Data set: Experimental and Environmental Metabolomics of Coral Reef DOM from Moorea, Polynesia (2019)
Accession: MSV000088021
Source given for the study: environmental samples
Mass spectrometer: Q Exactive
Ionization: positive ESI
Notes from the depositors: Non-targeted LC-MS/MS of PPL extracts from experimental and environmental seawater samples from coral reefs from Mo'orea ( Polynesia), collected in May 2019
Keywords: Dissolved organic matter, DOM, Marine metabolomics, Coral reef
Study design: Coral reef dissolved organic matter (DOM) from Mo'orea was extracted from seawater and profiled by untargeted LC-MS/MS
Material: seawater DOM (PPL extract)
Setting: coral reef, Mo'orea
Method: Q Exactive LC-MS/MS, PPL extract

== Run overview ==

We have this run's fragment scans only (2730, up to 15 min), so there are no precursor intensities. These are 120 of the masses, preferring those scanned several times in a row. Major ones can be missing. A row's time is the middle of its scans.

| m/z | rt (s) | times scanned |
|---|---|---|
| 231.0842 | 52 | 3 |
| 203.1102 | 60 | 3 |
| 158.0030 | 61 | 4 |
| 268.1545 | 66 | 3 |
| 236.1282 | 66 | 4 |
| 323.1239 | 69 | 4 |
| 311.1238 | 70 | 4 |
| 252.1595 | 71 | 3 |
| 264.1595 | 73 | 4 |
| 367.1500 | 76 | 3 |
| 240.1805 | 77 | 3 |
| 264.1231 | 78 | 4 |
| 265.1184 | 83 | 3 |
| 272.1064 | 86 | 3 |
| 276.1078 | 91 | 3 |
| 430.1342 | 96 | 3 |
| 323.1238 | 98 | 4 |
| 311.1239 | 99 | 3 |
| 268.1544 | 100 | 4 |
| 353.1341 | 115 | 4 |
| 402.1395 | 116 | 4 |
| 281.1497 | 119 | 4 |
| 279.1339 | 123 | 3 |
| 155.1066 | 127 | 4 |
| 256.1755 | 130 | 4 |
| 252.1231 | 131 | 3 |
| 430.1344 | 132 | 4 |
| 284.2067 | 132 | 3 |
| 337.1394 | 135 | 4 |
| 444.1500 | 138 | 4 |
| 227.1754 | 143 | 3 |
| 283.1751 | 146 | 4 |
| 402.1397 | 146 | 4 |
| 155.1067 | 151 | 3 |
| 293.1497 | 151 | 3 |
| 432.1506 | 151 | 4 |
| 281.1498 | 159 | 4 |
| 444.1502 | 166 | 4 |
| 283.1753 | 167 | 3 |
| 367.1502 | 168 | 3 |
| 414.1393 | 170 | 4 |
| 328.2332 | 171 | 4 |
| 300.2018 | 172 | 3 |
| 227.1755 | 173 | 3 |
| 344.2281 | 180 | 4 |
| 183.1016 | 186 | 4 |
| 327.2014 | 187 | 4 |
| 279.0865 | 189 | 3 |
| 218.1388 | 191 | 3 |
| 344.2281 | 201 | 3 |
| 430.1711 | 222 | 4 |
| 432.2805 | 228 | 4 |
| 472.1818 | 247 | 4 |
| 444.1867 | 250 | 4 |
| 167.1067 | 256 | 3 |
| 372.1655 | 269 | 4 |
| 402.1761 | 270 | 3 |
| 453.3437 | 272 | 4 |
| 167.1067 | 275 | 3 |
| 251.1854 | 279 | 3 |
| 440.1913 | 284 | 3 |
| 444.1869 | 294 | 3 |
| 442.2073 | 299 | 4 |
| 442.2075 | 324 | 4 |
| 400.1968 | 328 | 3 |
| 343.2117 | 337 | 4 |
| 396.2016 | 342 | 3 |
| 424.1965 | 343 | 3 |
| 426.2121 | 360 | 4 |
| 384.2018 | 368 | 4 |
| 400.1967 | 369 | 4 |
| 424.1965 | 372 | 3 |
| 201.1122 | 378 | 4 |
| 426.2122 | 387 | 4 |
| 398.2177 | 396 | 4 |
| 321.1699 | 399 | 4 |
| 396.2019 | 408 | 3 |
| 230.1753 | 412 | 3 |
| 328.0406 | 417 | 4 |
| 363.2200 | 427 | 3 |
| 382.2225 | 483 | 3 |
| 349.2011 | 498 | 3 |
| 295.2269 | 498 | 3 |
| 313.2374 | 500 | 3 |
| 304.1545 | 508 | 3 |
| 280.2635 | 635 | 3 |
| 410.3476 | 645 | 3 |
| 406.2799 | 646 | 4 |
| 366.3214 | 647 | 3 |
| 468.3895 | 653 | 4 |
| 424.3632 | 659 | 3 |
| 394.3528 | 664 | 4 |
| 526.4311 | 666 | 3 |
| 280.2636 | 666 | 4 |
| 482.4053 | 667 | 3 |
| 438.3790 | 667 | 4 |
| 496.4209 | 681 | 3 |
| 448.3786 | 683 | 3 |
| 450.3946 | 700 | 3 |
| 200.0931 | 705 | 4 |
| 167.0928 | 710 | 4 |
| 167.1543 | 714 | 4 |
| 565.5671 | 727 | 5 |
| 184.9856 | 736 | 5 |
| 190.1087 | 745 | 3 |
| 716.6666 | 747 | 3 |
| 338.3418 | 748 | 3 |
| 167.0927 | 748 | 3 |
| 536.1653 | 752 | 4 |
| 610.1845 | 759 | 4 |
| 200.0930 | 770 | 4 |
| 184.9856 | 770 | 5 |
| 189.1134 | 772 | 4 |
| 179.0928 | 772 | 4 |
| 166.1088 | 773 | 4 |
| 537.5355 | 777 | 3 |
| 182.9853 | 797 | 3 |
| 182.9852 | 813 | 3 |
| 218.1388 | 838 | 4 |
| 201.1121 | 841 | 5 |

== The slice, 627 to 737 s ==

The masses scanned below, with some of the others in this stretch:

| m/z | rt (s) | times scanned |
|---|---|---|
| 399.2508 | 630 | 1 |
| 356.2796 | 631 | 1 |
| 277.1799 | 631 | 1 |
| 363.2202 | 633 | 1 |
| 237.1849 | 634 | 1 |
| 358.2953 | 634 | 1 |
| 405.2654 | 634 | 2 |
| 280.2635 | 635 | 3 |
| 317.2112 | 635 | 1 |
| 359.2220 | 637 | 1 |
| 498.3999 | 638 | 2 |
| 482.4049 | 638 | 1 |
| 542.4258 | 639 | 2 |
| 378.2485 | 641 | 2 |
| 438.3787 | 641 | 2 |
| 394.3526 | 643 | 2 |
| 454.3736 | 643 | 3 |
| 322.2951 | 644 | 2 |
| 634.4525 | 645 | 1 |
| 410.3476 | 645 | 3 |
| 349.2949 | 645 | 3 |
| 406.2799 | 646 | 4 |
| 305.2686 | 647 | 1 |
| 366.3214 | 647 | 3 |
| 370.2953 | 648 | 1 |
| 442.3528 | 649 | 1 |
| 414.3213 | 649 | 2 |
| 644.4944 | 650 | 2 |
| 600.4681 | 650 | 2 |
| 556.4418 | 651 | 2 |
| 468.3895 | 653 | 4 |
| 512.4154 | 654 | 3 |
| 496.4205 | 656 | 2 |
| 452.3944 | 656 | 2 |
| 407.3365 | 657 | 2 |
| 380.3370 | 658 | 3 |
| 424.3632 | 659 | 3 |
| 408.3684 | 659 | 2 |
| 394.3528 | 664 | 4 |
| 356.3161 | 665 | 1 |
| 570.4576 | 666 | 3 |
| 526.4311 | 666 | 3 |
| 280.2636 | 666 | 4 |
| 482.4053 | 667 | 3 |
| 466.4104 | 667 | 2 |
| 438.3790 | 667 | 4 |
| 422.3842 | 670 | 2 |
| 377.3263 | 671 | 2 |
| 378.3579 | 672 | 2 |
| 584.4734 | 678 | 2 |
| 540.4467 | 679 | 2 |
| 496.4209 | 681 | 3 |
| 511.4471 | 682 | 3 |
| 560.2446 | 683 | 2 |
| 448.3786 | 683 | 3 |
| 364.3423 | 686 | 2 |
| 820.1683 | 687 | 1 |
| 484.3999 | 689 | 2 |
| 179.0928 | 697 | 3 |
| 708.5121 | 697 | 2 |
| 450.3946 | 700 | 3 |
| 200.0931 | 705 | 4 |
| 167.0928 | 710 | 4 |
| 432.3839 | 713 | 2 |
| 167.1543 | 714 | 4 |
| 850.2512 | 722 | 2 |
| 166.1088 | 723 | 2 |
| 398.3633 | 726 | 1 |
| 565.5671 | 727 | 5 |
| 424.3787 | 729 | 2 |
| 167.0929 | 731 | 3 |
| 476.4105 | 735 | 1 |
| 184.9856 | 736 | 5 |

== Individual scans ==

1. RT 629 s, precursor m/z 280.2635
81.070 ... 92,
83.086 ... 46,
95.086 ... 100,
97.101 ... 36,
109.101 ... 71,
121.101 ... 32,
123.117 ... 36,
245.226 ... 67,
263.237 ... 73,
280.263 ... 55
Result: The ion is C18H34NO+. Class: Fatty Acyls.
Annotated peaks:
  81.070: C6H9+
  83.086: C6H11+
  95.086: C7H11+
  97.101: C7H13+
  109.101: C8H13+
  121.101: C9H13+
  123.117: C9H15+
  245.226: C18H29+ loss of H2O + NH3
  263.237: C18H31O+ loss of NH3
  280.263: C18H34NO+ precursor

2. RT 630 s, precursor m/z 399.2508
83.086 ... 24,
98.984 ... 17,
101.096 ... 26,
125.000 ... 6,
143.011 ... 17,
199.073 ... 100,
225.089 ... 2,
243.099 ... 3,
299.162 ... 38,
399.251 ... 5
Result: Neutral formula C18H39O7P ([M+H]+); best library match Tri(butoxyethyl)phosphate, SMILES C(CC)COCCOP(=O)(OCCOCCCC)OCCOCCCC. Class: Organic acids and derivatives / Organic phosphoric acids and derivatives.
Annotated peaks:
  83.086: C6H11+
  98.984: H4O4P+
  101.096: C6H13O+ from *CCOCCCC
  125.000: C2H6O4P+
  143.011: C2H8O5P+
  199.073: C6H16O5P+
  225.089: C8H18O5P+
  243.099: C8H20O6P+
  299.162: C12H28O6P+ from *OP(=O)(OCCOCCCC)OCCOCCCC
  399.251: C18H40O7P+ precursor

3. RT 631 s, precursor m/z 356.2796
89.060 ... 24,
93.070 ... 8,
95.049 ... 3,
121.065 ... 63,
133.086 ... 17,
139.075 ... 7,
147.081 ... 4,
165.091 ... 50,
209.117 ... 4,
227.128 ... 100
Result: The ion is C20H38NO4+. Class: Benzene and substituted derivatives.
Annotated peaks:
  93.070: C7H9+
  121.065: C8H9O+
  139.075: C8H11O2+
  165.091: C10H13O2+
  227.128: C12H19O4+

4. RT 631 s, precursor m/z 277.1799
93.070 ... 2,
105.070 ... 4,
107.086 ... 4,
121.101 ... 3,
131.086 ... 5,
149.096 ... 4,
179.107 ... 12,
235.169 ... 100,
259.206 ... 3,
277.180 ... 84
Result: The ion is C17H25O3+.
Annotated peaks:
  105.070: C8H9+
  107.086: C8H11+
  131.086: C10H11+
  179.107: C11H15O2+ loss of C6H10O
  235.169: C15H23O2+ loss of C2H2O
  277.180: C17H25O3+ precursor

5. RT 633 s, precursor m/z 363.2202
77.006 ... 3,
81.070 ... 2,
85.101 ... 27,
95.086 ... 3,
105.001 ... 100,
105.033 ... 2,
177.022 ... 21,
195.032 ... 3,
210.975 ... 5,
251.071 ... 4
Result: Likely formula C18H34O5S ([M+H]+, ion C18H35O5S+). Class: Carboxylic acids and derivatives.
Annotated peaks:
  85.101: C6H13+
  105.001: C3H5O2S+
  177.022: C6H9O4S+
Ranked candidates for C18H34O5S [M+H]+:
  CCCCCCCCCCCCOC(=O)CCS(=O)CCC(=O)O (in silico): 0.12
  not listed: 0.88

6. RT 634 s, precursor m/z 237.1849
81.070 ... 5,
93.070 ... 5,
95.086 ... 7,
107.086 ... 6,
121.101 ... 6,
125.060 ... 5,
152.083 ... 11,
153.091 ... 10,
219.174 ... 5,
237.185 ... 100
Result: The ion is C15H25O2+.
Annotated peaks:
  81.070: C6H9+
  93.070: C7H9+
  95.086: C7H11+
  107.086: C8H11+
  121.101: C9H13+
  125.060: C7H9O2+
  152.083: C9H12O2+•
  153.091: C9H13O2+ loss of C6H12
  219.174: C15H23O+ loss of H2O
  237.185: C15H25O2+ precursor

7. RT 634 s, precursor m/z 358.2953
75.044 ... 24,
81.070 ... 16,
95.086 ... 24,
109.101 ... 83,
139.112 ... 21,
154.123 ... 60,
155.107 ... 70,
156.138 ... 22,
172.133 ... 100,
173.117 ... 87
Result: The ion is C20H40NO4+.
Annotated peaks:
  75.044: C3H7O2+
  81.070: C6H9+
  95.086: C7H11+
  109.101: C8H13+
  139.112: C9H15O+
  154.123: C9H16NO+
  155.107: C9H15O2+
  156.138: C9H18NO+
  172.133: C9H18NO2+
  173.117: C9H17O3+

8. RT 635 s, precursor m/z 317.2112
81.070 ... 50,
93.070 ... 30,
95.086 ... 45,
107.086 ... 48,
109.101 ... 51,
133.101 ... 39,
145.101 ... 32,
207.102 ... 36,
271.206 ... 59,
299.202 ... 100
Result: The ion is C20H29O3+.
Annotated peaks:
  81.070: C6H9+
  93.070: C7H9+
  95.086: C7H11+
  107.086: C8H11+
  109.101: C8H13+
  133.101: C10H13+
  145.101: C11H13+
  207.102: C12H15O3+
  271.206: C19H27O+ loss of CH2O2

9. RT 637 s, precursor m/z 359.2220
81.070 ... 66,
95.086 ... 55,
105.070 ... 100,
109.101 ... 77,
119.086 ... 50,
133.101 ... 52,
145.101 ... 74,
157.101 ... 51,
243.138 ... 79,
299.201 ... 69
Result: The ion is C22H31O4+.
Annotated peaks:
  81.070: C6H9+
  95.086: C7H11+
  105.070: C8H9+
  109.101: C8H13+
  119.086: C9H11+
  133.101: C10H13+
  145.101: C11H13+
  157.101: C12H13+
  243.138: C16H19O2+
  299.201: C20H27O2+ loss of C2H4O2

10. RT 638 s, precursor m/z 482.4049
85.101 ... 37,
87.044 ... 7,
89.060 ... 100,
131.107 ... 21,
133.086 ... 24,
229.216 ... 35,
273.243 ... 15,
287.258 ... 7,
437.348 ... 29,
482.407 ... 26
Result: Likely formula C25H52O7 ([M+NH4]+, ion C25H56NO7+). Class: Organooxygen compounds.
Annotated peaks:
  85.101: C6H13+
  87.044: C4H7O2+
  131.107: C7H15O2+
  229.216: C14H29O2+
  437.348: C23H49O7+ loss of C2H7N
  482.407: C25H56NO7+ precursor

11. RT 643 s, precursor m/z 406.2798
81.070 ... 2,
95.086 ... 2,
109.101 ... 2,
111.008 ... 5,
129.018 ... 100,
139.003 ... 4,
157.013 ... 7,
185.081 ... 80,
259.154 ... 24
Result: Likely formula C20H36O7 ([M+NH4]+, ion C20H40NO7+). Class: Carboxylic acids and derivatives.
Annotated peaks:
  111.008: C5H3O3+
  129.018: C5H5O4+
  157.013: C6H5O5+
  185.081: C9H13O4+
  259.154: C13H23O5+
Ranked candidates for C20H36O7 [M+NH4]+:
  CCCCCCOC(=O)C(O)(CC(=O)OCCCC)CC(=O)OCCCC: 0.28
  CCCCCCOC(=O)CC(O)(CC(=O)OCCCC)C(=O)OCCCC (in silico): 0.15
  tributyl 2-ethoxypropane-1,2,3-tricarboxylate, CCCCOC(=O)CC(CC(=O)OCCCC)(OCC)C(=O)OCCCC: 0.04
  not listed: 0.53

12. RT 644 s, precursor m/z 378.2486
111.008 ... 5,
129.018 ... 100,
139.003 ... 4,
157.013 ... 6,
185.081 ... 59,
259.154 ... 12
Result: Level 2: Tributyl citrate | C18H32O7 | [M+NH4]+ | CCCCOC(=O)CC(O)(CC(=O)OCCCC)C(=O)OCCCC. Belongs to Organic acids and derivatives > Carboxylic acids and derivatives.
Annotated peaks:
  111.008: C5H3O3+
  129.018: C5H5O4+
  157.013: C6H5O5+
  185.081: C9H13O4+
  259.154: C13H23O5+

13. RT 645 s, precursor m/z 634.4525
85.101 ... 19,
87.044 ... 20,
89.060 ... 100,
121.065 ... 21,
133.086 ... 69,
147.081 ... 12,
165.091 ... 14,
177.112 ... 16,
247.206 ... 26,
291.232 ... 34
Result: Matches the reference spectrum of Nonoxynol-9. Formula C33H60O10, ion [M+NH4]+, structure CCCCCCCCCc1ccc(OCCOCCOCCOCCOCCOCCOCCOCCOCCO)cc1. Class: Benzenoids > Phenol ethers.
Annotated peaks:
  85.101: C6H13+ from *CCCCCC
  87.044: C4H7O2+
  89.060: C4H9O2+ from *CCOCCO
  121.065: C8H9O+
  133.086: C6H13O3+ from *CCOCCOCCO
  147.081: C10H11O+
  165.091: C10H13O2+
  177.112: C8H17O4+ from *CCOCCOCCOCCO
  247.206: C17H27O+ from *CCOc1ccc(CCCCCCCCC)cc1
  291.232: C19H31O2+ from *CCOCCOc1ccc(CCCCCCCCC)cc1

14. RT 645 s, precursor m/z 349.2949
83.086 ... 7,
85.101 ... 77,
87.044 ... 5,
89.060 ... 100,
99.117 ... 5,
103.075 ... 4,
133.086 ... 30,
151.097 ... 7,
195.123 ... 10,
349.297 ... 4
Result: The ion is C19H41O5+. Class: Organooxygen compounds.
Annotated peaks:
  83.086: C6H11+
  85.101: C6H13+
  87.044: C4H7O2+
  99.117: C7H15+
  103.075: C5H11O2+
  151.097: C6H15O4+
  195.123: C8H19O5+
  349.297: C19H41O5+ precursor

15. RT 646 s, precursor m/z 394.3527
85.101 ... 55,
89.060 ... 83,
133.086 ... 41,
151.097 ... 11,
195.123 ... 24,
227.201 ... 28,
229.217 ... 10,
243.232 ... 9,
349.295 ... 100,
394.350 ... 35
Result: Likely formula C21H44O5 ([M+NH4]+, ion C21H48NO5+). Class: Organooxygen compounds.
Annotated peaks:
  85.101: C6H13+
  151.097: C6H15O4+
  195.123: C8H19O5+
  349.295: C19H41O5+ loss of C2H7N
  394.350: C21H48NO5+ precursor

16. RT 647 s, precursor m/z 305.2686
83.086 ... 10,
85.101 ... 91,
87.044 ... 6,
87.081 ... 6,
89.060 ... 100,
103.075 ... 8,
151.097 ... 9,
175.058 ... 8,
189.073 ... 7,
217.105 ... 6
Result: Likely formula C17H36O4 ([M+H]+, ion C17H37O4+). Class: Organooxygen compounds.
Annotated peaks:
  83.086: C6H11+
  85.101: C6H13+
  87.044: C4H7O2+
  87.081: C5H11O+
  103.075: C5H11O2+
  151.097: C6H15O4+
Ranked candidates for C17H36O4 [M+H]+:
  CCCCCCCCCCOCCOCCOCC(C)O (in silico): 0.17
  CCCCCCCCCCOCCOCCOCCCO (in silico): 0.03
  not listed: 0.80

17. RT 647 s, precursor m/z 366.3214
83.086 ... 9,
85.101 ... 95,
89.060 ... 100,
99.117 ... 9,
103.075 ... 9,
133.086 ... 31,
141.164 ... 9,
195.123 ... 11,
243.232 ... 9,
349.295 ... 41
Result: Likely formula C19H40O5 ([M+NH4]+, ion C19H44NO5+). Class: Organooxygen compounds.
Annotated peaks:
  83.086: C6H11+
  85.101: C6H13+
  99.117: C7H15+
  103.075: C5H11O2+
  141.164: C10H21+
  195.123: C8H19O5+
  349.295: C19H41O5+ loss of NH3

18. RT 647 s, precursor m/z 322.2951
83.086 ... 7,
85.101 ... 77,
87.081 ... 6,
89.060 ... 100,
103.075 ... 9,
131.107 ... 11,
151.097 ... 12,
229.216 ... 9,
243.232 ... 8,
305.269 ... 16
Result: Appears at about the same time as scan 16, and the two masses fit one molecule, C17H36O4, as [M+H]+ there and [M+NH4]+ here. That would make the ion C17H40NO4+.
Annotated peaks:
  83.086: C6H11+
  85.101: C6H13+
  87.081: C5H11O+
  103.075: C5H11O2+
  131.107: C7H15O2+
  151.097: C6H15O4+
  229.216: C14H29O2+
  243.232: C15H31O2+
  305.269: C17H37O4+ loss of NH3
Ranked candidates for C17H36O4 [M+NH4]+:
  CCCCCCCCCCOCCOCCOCC(C)O (in silico): 0.16
  not listed: 0.84

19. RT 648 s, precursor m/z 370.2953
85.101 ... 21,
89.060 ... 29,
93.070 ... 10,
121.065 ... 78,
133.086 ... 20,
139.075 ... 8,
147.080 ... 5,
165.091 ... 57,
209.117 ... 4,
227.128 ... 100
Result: Likely formula C21H36O4 ([M+NH4]+, ion C21H40NO4+). Class: Phenol ethers.
Annotated peaks:
  85.101: C6H13+
  93.070: C7H9+
  121.065: C8H9O+
  139.075: C8H11O2+
  147.080: C10H11O+
  165.091: C10H13O2+
  227.128: C12H19O4+
Ranked candidates for C21H36O4 [M+NH4]+:
  CCCCCCC(C)(C)c1ccc(OCCOCCOCCO)cc1: 0.29
  not listed: 0.71

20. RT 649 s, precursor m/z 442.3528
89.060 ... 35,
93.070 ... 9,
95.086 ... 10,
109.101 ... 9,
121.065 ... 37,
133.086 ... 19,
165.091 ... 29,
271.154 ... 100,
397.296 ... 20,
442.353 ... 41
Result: The ion is C25H48NO5+.
Annotated peaks:
  93.070: C7H9+
  95.086: C7H11+
  109.101: C8H13+
  121.065: C8H9O+
  165.091: C10H13O2+
  271.154: C14H23O5+
  397.296: C23H41O5+ loss of C2H7N
  442.353: C25H48NO5+ precursor

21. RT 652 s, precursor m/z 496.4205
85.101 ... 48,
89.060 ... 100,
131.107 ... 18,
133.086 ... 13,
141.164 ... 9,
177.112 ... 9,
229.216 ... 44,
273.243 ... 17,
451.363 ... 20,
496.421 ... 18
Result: Likely formula C26H54O7 ([M+NH4]+, ion C26H58NO7+). Class: Organooxygen compounds.
Annotated peaks:
  85.101: C6H13+
  131.107: C7H15O2+
  141.164: C10H21+
  229.216: C14H29O2+
  451.363: C24H51O7+ loss of C2H7N
  496.421: C26H58NO7+ precursor

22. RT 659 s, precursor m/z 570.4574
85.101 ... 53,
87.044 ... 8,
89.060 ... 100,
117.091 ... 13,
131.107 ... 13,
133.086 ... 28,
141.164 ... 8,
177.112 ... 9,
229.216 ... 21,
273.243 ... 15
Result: Likely formula C29H60O9 ([M+NH4]+, ion C29H64NO9+). Class: Organooxygen compounds.
Annotated peaks:
  85.101: C6H13+
  87.044: C4H7O2+
  89.060: C4H9O2+
  117.091: C6H13O2+
  131.107: C7H15O2+
  133.086: C6H13O3+
  141.164: C10H21+
  177.112: C8H17O4+
  229.216: C14H29O2+
  273.243: C16H33O3+

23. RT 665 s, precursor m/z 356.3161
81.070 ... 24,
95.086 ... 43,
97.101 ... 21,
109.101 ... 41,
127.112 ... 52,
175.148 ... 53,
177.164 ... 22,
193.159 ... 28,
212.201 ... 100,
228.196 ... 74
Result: The ion is C21H42NO3+.
Annotated peaks:
  81.070: C6H9+
  95.086: C7H11+
  97.101: C7H13+
  109.101: C8H13+
  127.112: C8H15O+
  175.148: C13H19+
  177.164: C13H21+
  193.159: C13H21O+
  212.201: C13H26NO+
  228.196: C13H26NO2+

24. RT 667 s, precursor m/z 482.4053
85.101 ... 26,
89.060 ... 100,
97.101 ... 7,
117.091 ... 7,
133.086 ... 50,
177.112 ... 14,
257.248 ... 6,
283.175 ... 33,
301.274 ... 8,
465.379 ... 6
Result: Likely formula C25H52O7 ([M+NH4]+, ion C25H56NO7+). Class: Organooxygen compounds.
Annotated peaks:
  85.101: C6H13+
  97.101: C7H13+
  117.091: C6H13O2+
  257.248: C16H33O2+
  283.175: C12H27O7+
  465.379: C25H53O7+ loss of NH3

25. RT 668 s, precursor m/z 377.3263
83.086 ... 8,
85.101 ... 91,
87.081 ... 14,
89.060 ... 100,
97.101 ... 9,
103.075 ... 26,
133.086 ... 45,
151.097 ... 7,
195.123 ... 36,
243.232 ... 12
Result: The ion is C21H45O5+. Class: Organooxygen compounds.
Annotated peaks:
  83.086: C6H11+
  85.101: C6H13+
  87.081: C5H11O+
  97.101: C7H13+
  103.075: C5H11O2+
  151.097: C6H15O4+
  195.123: C8H19O5+
  243.232: C15H31O2+

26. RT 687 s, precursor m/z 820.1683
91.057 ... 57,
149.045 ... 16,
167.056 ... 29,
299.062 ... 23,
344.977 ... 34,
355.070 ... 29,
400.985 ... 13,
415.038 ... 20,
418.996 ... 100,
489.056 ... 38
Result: Likely siloxane background ion.

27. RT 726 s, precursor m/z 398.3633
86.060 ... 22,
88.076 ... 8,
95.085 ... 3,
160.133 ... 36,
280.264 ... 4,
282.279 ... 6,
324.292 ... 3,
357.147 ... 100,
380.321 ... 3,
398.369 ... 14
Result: The ion is C24H48NO3+. Much of the strong signal is not assigned to this ion.

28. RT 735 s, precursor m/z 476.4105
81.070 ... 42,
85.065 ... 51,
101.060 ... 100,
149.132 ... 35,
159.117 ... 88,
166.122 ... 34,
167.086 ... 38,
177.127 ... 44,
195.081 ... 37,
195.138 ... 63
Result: Best ion formula, uncertain: C30H54NO3+.
Annotated peaks:
  81.070: C6H9+
  85.065: C5H9O+
  101.060: C5H9O2+
  149.132: C11H17+
  159.117: C12H15+
  166.122: C10H16NO+
  167.086: C13H11+
  177.127: C12H17O+
  195.138: C12H19O2+

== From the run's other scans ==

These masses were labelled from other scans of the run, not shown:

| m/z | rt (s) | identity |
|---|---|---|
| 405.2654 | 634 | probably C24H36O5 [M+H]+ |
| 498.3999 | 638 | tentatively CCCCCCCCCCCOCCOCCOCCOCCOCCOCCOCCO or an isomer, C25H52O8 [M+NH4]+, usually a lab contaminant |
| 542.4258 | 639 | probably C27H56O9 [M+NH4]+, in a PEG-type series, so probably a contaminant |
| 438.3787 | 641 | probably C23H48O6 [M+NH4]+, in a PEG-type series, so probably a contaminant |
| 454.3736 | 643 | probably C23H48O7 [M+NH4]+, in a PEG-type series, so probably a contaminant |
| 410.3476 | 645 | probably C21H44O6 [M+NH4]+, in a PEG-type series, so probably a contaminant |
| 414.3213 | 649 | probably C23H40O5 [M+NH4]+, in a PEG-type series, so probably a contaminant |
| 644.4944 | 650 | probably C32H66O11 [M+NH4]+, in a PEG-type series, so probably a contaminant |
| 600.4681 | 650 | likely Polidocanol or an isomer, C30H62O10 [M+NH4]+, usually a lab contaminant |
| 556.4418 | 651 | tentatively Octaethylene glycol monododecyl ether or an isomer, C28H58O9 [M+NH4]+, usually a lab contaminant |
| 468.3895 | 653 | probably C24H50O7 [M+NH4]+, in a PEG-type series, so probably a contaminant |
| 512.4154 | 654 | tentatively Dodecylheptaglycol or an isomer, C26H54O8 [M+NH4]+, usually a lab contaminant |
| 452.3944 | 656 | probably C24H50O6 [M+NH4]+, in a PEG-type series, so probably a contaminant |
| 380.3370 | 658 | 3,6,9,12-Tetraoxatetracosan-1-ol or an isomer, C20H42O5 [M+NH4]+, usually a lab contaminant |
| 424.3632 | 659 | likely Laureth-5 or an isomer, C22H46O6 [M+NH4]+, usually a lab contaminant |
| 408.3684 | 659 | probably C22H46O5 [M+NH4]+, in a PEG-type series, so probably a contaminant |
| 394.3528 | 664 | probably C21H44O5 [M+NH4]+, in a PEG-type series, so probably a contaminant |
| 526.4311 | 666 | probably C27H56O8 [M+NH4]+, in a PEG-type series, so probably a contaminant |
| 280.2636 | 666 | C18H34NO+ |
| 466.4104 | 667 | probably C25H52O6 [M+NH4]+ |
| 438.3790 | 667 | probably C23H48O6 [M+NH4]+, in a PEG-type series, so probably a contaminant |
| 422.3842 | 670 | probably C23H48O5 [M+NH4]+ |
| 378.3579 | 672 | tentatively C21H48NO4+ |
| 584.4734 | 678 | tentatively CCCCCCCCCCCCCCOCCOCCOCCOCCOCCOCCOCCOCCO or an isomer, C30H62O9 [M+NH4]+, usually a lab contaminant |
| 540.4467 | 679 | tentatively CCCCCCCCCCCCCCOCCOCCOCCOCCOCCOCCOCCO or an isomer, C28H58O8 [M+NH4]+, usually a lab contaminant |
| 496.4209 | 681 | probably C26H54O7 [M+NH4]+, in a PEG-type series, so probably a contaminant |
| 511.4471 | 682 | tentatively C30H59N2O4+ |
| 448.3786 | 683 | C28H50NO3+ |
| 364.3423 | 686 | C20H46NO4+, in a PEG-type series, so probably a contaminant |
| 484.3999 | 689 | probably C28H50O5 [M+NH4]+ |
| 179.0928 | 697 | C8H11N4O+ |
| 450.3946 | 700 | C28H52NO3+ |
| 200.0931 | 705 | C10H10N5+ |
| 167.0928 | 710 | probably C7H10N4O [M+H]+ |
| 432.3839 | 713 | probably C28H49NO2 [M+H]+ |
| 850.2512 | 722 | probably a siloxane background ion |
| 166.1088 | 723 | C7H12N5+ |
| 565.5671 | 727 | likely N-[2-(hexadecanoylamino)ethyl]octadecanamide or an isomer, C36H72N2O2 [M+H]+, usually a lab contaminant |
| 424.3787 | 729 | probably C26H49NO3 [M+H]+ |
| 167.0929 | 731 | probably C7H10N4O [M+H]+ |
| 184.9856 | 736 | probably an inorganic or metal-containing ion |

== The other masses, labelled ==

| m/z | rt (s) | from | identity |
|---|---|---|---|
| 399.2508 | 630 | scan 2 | putatively Tri(butoxyethyl)phosphate, C18H39O7P [M+H]+, usually a lab contaminant |
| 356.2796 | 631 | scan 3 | C20H38NO4+, in a PEG-type series, so probably a contaminant |
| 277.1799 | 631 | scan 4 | C17H25O3+ |
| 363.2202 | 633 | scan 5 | probably C18H34O5S [M+H]+ |
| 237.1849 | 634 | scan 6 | C15H25O2+ |
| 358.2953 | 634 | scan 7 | C20H40NO4+ |
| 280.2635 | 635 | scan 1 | C18H34NO+ |
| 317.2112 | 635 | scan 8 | C20H29O3+ |
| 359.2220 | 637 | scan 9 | C22H31O4+ |
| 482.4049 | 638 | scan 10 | probably C25H52O7 [M+NH4]+, in a PEG-type series, so probably a contaminant |
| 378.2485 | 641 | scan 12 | putatively Tributyl citrate, C18H32O7 [M+NH4]+, usually a lab contaminant |
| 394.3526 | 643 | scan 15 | probably C21H44O5 [M+NH4]+, in a PEG-type series, so probably a contaminant |
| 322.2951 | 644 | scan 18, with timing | probably [M+NH4]+ of the molecule that gives 305.2686 (C17H36O4) |
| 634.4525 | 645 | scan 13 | putatively Nonoxynol-9, C33H60O10 [M+NH4]+, usually a lab contaminant |
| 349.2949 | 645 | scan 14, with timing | probably [M+H]+ of the molecule that gives 366.3214 (C19H40O5), in a PEG-type series, so probably a contaminant |
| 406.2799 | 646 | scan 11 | probably C20H36O7 [M+NH4]+ |
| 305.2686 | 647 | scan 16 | probably C17H36O4 [M+H]+ |
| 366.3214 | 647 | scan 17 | probably C19H40O5 [M+NH4]+, in a PEG-type series, so probably a contaminant |
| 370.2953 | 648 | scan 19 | probably C21H36O4 [M+NH4]+, in a PEG-type series, so probably a contaminant |
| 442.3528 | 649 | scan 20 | C25H48NO5+ |
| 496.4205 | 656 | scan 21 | probably C26H54O7 [M+NH4]+, in a PEG-type series, so probably a contaminant |
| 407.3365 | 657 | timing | probably [M+H]+ of the molecule that gives 424.3632 (likely Laureth-5 or an isomer), usually a lab contaminant |
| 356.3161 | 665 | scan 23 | C21H42NO3+ |
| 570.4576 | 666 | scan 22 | probably C29H60O9 [M+NH4]+, in a PEG-type series, so probably a contaminant |
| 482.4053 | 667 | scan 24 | probably C25H52O7 [M+NH4]+, in a PEG-type series, so probably a contaminant |
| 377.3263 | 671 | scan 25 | C21H45O5+ |
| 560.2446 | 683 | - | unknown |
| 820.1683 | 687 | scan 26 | probably a siloxane background ion |
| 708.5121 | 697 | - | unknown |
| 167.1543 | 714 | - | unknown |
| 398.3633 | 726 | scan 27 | probably C24H48NO3+ (the spectrum may be mixed) |
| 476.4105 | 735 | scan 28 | tentatively C30H54NO3+ |

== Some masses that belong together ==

- At 647 s, 2 masses probably come from one molecule, C17H36O4: 305.2686 [M+H]+ and 322.2951 [M+NH4]+.
- At 647 s, 2 masses probably come from one molecule, C19H40O5, in a PEG-type series, so probably a contaminant: 366.3214 [M+NH4]+ and 349.2949 [M+H]+.
- At 659 s, 2 masses probably come from one molecule, likely Laureth-5 or an isomer (C22H46O6), usually a lab contaminant: 424.3632 [M+NH4]+ and 407.3365 [M+H]+.